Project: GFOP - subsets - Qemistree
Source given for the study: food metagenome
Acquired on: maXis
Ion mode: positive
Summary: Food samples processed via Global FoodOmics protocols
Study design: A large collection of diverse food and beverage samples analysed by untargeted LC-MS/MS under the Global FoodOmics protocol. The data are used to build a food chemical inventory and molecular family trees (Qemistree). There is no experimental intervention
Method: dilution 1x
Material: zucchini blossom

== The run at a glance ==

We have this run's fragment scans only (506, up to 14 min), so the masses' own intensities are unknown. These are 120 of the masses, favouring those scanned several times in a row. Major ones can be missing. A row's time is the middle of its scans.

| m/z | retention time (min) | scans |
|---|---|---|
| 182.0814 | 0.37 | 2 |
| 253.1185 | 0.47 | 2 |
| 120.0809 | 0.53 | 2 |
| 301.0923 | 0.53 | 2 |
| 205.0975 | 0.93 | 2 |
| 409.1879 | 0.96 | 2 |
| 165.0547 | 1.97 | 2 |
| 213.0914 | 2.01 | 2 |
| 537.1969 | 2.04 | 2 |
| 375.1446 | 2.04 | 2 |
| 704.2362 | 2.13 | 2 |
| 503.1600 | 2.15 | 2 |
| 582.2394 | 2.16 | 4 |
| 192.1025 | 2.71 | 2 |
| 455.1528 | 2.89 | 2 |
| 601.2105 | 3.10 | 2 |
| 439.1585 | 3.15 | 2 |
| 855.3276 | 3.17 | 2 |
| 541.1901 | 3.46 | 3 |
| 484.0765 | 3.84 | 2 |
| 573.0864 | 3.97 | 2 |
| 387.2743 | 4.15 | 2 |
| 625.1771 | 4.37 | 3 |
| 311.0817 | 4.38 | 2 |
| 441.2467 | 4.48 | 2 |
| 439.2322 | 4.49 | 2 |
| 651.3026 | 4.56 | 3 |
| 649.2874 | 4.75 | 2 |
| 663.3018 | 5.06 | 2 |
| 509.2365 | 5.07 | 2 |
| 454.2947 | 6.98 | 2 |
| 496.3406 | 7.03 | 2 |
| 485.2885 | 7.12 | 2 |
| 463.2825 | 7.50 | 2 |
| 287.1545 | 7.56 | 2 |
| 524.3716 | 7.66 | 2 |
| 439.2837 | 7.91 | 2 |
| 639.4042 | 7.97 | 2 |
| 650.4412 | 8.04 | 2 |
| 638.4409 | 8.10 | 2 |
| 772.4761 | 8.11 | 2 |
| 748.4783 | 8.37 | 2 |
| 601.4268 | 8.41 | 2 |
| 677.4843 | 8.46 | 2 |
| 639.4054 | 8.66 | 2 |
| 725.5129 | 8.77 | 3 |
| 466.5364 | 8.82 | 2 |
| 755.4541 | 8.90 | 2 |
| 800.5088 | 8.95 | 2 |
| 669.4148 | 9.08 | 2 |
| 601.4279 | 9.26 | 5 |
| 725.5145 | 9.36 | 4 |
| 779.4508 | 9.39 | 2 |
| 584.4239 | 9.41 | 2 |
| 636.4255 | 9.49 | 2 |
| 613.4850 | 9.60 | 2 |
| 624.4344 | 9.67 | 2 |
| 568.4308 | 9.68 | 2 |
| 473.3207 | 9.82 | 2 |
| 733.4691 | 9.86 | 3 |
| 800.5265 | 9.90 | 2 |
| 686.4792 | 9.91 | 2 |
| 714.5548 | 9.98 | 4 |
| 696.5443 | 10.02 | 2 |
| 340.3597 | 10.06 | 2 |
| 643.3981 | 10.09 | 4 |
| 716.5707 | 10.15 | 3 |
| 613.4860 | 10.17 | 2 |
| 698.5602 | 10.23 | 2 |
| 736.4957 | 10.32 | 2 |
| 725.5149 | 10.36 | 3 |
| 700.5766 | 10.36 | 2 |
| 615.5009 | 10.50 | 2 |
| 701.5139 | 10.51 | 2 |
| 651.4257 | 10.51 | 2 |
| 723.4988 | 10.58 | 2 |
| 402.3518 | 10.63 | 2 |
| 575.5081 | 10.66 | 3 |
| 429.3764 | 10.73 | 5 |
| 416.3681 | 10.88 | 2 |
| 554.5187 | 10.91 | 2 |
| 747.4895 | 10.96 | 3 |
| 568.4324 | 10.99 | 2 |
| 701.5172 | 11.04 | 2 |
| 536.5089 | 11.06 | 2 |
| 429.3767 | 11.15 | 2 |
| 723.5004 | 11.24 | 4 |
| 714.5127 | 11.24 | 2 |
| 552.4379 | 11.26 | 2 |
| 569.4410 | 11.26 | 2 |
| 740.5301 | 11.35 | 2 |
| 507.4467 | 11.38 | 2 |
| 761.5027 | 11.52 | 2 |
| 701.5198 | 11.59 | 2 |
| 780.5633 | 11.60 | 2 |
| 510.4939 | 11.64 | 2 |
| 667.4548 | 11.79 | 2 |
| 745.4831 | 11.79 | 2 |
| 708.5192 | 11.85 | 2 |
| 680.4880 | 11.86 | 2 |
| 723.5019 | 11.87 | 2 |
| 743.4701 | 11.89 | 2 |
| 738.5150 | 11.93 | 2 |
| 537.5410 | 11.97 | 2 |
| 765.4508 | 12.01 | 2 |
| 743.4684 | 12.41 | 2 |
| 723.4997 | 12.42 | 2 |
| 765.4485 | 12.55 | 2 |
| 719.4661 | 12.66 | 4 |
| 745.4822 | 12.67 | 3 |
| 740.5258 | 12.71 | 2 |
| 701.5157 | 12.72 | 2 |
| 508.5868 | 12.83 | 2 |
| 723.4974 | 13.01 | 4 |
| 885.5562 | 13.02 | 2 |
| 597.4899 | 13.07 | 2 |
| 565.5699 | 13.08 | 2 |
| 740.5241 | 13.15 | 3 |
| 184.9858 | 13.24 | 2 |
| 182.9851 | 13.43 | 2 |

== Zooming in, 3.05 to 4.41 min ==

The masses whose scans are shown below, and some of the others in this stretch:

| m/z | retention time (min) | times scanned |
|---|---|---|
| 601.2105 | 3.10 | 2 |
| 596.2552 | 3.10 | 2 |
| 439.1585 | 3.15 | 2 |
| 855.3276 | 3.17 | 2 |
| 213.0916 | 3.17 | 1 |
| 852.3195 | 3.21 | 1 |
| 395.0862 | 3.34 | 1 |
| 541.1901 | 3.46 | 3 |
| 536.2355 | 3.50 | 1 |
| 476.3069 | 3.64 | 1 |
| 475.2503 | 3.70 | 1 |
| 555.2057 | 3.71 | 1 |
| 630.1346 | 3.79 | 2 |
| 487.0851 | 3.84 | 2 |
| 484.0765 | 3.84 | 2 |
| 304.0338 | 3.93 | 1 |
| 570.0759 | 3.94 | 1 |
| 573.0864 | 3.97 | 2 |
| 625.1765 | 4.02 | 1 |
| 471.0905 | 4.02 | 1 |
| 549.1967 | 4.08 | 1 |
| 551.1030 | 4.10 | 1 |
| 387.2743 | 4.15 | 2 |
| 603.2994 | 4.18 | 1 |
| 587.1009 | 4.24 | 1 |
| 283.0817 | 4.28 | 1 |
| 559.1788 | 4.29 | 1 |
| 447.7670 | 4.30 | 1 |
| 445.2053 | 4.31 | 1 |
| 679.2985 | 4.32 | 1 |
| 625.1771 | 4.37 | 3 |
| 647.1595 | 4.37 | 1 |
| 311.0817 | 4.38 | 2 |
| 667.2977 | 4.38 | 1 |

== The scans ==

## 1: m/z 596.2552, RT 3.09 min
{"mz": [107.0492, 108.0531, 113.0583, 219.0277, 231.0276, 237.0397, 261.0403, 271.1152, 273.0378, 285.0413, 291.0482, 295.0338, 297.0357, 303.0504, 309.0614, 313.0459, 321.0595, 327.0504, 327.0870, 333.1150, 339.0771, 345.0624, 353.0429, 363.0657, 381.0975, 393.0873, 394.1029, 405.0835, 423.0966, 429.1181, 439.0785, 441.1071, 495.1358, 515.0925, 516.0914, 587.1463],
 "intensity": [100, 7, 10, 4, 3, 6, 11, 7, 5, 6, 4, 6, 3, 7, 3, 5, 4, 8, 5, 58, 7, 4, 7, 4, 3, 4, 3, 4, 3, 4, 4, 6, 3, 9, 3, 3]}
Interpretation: C25H42NO15+; most likely C25H38O15 as [M+NH4]+. No structure assigned. Another ion of the same compound would help confirm this.
Annotated peaks: 107.0492 = C7H7O+ | 237.0397 = C11H9O6+ | 261.0403 = C13H9O6+ | 285.0413 = C15H9O6+ | 303.0504 = C15H11O7+ | 321.0595 = C15H13O8+ | 327.0504 = C17H11O7+ | 327.0870 = C18H15O6+ | 339.0771 = C8H19O14+ | 393.0873 = C11H21O15+

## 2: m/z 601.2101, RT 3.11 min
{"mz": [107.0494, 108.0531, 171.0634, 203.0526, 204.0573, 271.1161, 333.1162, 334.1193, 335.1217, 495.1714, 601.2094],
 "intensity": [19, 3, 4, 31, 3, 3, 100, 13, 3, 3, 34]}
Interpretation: Comes out with scan 1, and the two masses fit one molecule, C25H38O15, as [M+NH4]+ there and [M+Na]+ here. So this ion is probably C25H38NaO15+.
Candidates for C25H38O15 [M+Na]+, with the chance of each: 0.11 CCC(C)(OC1OC(CO)C(O)C(O)C1O)C(O)C(=O)OCc1ccc(OC2OC(CO)C(O)C(O)C2O)cc1 (in silico) | 0.03 CCC(C)(O)C(OC1OC(CO)C(O)C(O)C1O)C(=O)OCc1ccc(OC2OC(CO)C(O)C(O)C2O)cc1 (in silico) | 0.86 something else
Annotated peaks: 107.0494 = C7H7O+ | 203.0526 = C6H12NaO6+ | 333.1162 = C12H22NaO9+ | 601.2094 = C25H38NaO15+ (precursor)

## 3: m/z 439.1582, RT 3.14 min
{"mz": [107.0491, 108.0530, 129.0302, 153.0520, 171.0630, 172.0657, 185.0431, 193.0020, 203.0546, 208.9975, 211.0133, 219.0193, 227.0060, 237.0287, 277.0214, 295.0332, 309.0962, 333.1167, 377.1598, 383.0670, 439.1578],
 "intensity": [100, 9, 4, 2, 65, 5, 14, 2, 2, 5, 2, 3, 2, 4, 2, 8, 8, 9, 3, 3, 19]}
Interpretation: Composition C19H28NaO10+; not identified further. Class: Organooxygen compounds.
Annotated peaks: 107.0491 = C7H7O+ | 171.0630 = C6H12NaO4+ | 185.0431 = C6H10NaO5+ | 439.1578 = C19H28NaO10+ (precursor)

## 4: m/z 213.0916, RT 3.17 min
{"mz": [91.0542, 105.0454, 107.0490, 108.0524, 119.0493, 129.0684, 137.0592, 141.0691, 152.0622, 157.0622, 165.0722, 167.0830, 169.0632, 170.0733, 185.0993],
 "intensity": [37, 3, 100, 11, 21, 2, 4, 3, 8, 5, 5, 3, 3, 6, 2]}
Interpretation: Composition C14H13O2+; not identified further.
Annotated peaks: 91.0542 = C7H7+ (C7H6O2 lost) | 107.0490 = C7H7O+ (C7H6O lost) | 119.0493 = C8H7O+ (C6H6O lost) | 137.0592 = C8H9O2+ (C6H4 lost)

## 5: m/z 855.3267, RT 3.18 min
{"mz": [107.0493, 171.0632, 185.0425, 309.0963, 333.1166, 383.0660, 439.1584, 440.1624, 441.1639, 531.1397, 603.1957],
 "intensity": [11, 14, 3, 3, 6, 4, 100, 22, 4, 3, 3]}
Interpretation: Composition C38H56NaO20+; not identified further. Class: Organooxygen compounds.
Annotated peaks: 107.0493 = C7H7O+ | 171.0632 = C6H12NaO4+

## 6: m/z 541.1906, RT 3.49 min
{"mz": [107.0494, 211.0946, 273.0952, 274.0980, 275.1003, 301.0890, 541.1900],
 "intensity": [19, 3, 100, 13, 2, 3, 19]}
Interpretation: C23H34NaO13+; most likely C23H34O13 as [M+Na]+. No structure assigned. Class: Organooxygen compounds.
Annotated peaks: 107.0494 = C7H7O+ | 273.0952 = C10H18NaO7+ | 541.1900 = C23H34NaO13+ (precursor)

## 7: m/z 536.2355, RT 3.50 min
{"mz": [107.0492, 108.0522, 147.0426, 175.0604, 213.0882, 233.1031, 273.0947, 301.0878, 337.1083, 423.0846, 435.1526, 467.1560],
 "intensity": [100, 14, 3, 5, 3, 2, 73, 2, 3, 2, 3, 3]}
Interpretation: Elutes with scan 6, and together they fit one molecule, C23H34O13, as [M+Na]+ there and [M+NH4]+ here. The ion is then C23H38NO13+.
Annotated peaks: 107.0492 = C7H7O+ | 175.0604 = C7H11O5+

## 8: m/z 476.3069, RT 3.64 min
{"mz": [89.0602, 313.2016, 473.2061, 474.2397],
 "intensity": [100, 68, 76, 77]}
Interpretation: Likely decaethylene glycol, OCCOCCOCCOCCOCCOCCOCCOCCOCCOCCO (C20H42O11, [M+NH4]+).
Candidates for C20H42O11 [M+NH4]+, with the chance of each: 0.80 decaethylene glycol, OCCOCCOCCOCCOCCOCCOCCOCCOCCOCCO | 0.20 something else
Annotated peaks: 89.0602 = C4H9O2+ from *CCOCCO | 313.2016 = C17H29O5+

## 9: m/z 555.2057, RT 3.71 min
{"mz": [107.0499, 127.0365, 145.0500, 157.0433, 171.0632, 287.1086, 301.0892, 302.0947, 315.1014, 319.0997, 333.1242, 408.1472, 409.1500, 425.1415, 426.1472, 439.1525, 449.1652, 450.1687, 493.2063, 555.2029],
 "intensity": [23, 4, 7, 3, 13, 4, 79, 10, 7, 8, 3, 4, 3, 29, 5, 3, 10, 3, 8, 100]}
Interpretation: C24H36NaO13+; most likely C24H36O13 as [M+Na]+. No structure assigned. Class: Organooxygen compounds.
Annotated peaks: 107.0499 = C7H7O+ | 127.0365 = C4H8NaO3+ | 145.0500 = C6H9O4+ | 171.0632 = C6H12NaO4+ | 287.1086 = C20H15O2+ | 301.0892 = C11H18NaO8+ | 319.0997 = C11H20NaO9+ | 409.1500 = C20H25O9+ | 425.1415 = C18H26NaO10+ (C6H10O3 lost) | 493.2063 = C23H34NaO10+ (CH2O3 lost) | 555.2029 = C24H36NaO13+ (precursor)

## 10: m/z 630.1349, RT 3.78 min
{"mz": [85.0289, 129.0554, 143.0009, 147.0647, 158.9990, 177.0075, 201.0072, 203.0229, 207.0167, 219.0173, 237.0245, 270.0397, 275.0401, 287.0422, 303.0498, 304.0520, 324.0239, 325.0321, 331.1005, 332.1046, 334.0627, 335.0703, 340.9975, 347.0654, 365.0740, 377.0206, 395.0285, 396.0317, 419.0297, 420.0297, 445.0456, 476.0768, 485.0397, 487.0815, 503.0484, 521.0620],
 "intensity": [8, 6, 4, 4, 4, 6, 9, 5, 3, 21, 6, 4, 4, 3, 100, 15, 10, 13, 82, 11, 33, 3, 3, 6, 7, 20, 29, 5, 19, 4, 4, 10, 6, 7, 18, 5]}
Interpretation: Fragments with one fitting formula: 129.0554 C6H9O3+, 85.0289 C4H5O2+.

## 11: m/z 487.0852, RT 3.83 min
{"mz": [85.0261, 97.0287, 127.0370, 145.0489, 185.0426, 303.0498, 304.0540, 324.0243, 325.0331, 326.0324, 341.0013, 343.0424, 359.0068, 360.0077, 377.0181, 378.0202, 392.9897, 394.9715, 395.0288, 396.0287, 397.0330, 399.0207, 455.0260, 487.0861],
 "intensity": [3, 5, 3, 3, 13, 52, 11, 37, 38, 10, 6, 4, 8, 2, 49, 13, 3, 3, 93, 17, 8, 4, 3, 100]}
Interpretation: Composition C21H20NaO12+; not identified further.

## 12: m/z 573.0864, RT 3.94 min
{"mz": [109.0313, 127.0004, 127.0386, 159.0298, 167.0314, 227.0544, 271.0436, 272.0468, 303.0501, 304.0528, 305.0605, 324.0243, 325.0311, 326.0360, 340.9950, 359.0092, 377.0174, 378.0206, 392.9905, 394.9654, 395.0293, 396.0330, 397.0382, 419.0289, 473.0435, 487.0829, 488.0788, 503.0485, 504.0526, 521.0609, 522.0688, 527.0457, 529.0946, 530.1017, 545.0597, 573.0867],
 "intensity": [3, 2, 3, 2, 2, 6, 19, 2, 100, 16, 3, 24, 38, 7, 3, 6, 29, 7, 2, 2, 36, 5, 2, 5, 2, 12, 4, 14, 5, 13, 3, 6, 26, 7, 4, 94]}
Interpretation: [M+Na]+ of C24H22O15; probably Quercetin 3-O-malonylglucoside, O=C(O)CC(=O)OCC1OC(Oc2c(-c3ccc(O)c(O)c3)oc3cc(O)cc(O)c3c2=O)C(O)C(O)C1O or a near isomer. Class: Flavonoids.
Annotated peaks: 227.0544 = C10H11O6+ | 303.0501 = C15H11O7+ | 324.0243 = C15H9NaO7+• | 325.0311 = C15H10NaO7+ | 487.0829 = C21H20NaO12+ (C3H2O3 lost) | 503.0485 = C22H15O14+ | 527.0457 = C22H16NaO14+ (C2H6O lost) | 529.0946 = C23H22NaO13+ (CO2 lost) | 573.0867 = C24H22NaO15+ (precursor)

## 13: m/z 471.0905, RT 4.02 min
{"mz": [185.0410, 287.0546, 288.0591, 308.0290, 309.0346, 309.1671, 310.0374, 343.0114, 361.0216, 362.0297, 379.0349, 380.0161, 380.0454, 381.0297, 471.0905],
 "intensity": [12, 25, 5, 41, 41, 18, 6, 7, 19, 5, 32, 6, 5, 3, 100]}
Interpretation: Composition C21H20NaO11+; not identified further. This scan alone may not settle the call.

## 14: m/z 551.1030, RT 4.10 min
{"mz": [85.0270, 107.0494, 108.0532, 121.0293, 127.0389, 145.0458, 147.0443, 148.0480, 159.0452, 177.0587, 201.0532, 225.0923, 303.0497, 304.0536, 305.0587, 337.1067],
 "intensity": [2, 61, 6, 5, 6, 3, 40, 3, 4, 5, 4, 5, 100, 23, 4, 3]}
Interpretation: Composition C24H23O15+; not identified further.
Annotated peaks: 107.0494 = C7H7O+ | 121.0293 = C7H5O2+ | 127.0389 = C6H7O3+ | 147.0443 = C9H7O2+ | 225.0923 = C15H13O2+ | 303.0497 = C15H11O7+

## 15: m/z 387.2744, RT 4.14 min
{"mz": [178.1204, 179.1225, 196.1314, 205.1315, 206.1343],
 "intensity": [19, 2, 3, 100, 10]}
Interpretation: Composition C20H36N4NaO2+; not identified further.
Annotated peaks: 178.1204 = C9H17NNaO+ | 205.1315 = C10H18N2NaO+ (C10H18N2O lost)

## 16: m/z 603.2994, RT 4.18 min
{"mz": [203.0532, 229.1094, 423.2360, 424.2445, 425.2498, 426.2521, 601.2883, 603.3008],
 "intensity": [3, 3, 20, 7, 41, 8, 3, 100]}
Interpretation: C27H48NaO13+; most likely C27H48O13 as [M+Na]+. No structure assigned.
Candidates for C27H48O13 [M+Na]+, with the chance of each: 0.13 C=CC(C)(CCC=C(C)CCC(OC1OC(CO)C(O)C(O)C1O)C(C)(C)O)OC1OC(CO)C(O)C(O)C1O (in silico) | 0.05 C=CC(C)(CCC=C(C)CCC(O)C(C)(C)OC1OC(CO)C(O)C(O)C1O)OC1OC(CO)C(O)C(O)C1O (in silico) | 0.82 something else
Annotated peaks: 203.0532 = C6H12NaO6+ | 423.2360 = C21H36NaO7+ (C6H12O6 lost) | 425.2498 = C21H38NaO7+ (C6H10O6 lost) | 603.3008 = C27H48NaO13+ (precursor)

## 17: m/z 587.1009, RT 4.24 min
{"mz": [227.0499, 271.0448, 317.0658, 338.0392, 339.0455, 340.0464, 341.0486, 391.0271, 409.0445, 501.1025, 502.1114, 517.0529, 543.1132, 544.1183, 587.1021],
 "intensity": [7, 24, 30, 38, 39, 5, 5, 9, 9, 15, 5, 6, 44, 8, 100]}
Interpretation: C25H24NaO15+; most likely C25H24O15 as [M+Na]+. No structure assigned. Class: Flavonoids.
Candidates for C25H24O15 [M+Na]+, with the chance of each: 0.24 Isorhamnetin 3-(6''-malonylglucoside), COc1cc(-c2oc3cc(O)cc(O)c3c(=O)c2OC2OC(COC(=O)CC(=O)O)C(O)C(O)C2O)ccc1O | 0.12 COc1cc(O)c2c(=O)c(OC3OC(COC(=O)CC(=O)O)C(O)C(O)C3O)c(-c3ccc(O)c(O)c3)oc2c1 (in silico) | 0.64 something else
Annotated peaks: 271.0448 = C11H11O8+ | 317.0658 = C16H13O7+ | 338.0392 = C16H11NaO7+• | 391.0271 = C15H12NaO11+ (C10H12O4 lost) | 543.1132 = C24H24NaO13+ (CO2 lost) | 587.1021 = C25H24NaO15+ (precursor)

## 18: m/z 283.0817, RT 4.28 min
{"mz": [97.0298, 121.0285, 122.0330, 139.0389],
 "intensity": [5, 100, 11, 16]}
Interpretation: Composition C13H15O7+; not identified further.
Annotated peaks: 121.0285 = C7H5O2+ (C6H10O5 lost) | 139.0389 = C7H7O3+ (C6H8O4 lost)

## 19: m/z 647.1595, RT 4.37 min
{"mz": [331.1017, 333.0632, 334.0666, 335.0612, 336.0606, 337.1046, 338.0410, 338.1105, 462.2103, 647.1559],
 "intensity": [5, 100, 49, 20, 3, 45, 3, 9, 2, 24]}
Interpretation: C28H32NaO16+; most likely C28H32O16 as [M+Na]+. No structure assigned.
Candidates for C28H32O16 [M+Na]+, with the chance of each: 0.27 COc1cc(-c2oc3cc(OC4OC(COC5OC(C)C(O)C(O)C5O)C(O)C(O)C4O)cc(O)c3c(=O)c2O)ccc1O | 0.19 COc1ccc(-c2oc3cc(OC4OC(CO)C(O)C(O)C4OC4OC(C)C(O)C(O)C4O)cc(O)c3c(=O)c2O)cc1O | 0.09 COc1c(OC2OC(CO)C(O)C(O)C2OC2OC(C)C(O)C(O)C2O)cc2oc(-c3ccc(O)c(O)c3)cc(=O)c2c1O | 0.09 COc1cc(-c2oc3cc(O)cc(O)c3c(=O)c2O)ccc1OC1OC(CO)C(OC2OC(C)C(O)C(O)C2O)C(O)C1O | 0.05 COc1cc(-c2oc3cc(O)cc(O)c3c(=O)c2OCC2OC(OC3OC(C)C(O)C(O)C3O)C(O)C(O)C2O)ccc1O | 0.31 something else
Annotated peaks: 335.0612 = C12H15O11+ | 337.1046 = C18H18NaO5+ | 647.1559 = C28H32NaO16+ (precursor)

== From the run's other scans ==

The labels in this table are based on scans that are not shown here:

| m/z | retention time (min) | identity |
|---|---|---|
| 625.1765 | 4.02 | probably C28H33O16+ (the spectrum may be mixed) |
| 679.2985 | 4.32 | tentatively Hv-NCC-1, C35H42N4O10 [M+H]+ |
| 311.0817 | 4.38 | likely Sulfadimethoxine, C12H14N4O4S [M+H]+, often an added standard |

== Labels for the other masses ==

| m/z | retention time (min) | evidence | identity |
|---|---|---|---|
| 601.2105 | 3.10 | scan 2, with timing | probably [M+Na]+ of the molecule that gives 596.2552 (C25H38O15) |
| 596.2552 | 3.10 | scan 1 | probably C25H38O15 [M+NH4]+ |
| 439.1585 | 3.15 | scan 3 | C19H28NaO10+ |
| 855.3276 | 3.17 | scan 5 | C38H56NaO20+ |
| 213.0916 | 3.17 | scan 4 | C14H13O2+ |
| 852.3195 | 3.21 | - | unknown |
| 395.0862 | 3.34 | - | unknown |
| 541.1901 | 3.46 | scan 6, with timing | probably [M+Na]+ of the molecule that gives 536.2355 (C23H34O13) |
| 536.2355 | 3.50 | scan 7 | probably C23H34O13 [M+NH4]+ |
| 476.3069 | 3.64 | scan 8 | likely decaethylene glycol, C20H42O11 [M+NH4]+, usually a lab contaminant |
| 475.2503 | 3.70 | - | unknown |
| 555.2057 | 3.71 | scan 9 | probably C24H36O13 [M+Na]+ |
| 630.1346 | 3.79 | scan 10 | unknown |
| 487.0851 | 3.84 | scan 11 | probably C21H20NaO12+ |
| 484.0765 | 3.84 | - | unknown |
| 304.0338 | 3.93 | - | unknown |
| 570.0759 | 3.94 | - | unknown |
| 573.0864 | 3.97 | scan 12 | likely Quercetin 3-O-malonylglucoside or an isomer, C24H22O15 [M+Na]+ |
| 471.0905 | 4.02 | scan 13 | probably C21H20NaO11+ |
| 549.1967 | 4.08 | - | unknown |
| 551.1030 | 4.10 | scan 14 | C24H23O15+ |
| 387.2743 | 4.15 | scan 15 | C20H36N4NaO2+ |
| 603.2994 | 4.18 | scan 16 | probably C27H48O13 [M+Na]+ |
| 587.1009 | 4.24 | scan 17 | probably C25H24O15 [M+Na]+ |
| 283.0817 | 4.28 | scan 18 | C13H15O7+ |
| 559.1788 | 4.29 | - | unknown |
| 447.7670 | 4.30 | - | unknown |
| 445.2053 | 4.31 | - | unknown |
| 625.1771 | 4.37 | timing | probably [M+H]+ of the molecule that gives 647.1595 (C28H32O16) |
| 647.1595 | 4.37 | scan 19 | probably C28H32O16 [M+Na]+ |
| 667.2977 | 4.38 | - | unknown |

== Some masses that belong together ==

- At 3.10 min, 2 masses probably come from one molecule, C25H38O15: 596.2552 [M+NH4]+ and 601.2105 [M+Na]+.
- At 3.50 min, 2 masses probably come from one molecule, C23H34O13: 536.2355 [M+NH4]+ and 541.1901 [M+Na]+.
- At 4.37 min, 2 masses probably come from one molecule, C28H32O16: 647.1595 [M+Na]+ and 625.1771 [M+H]+.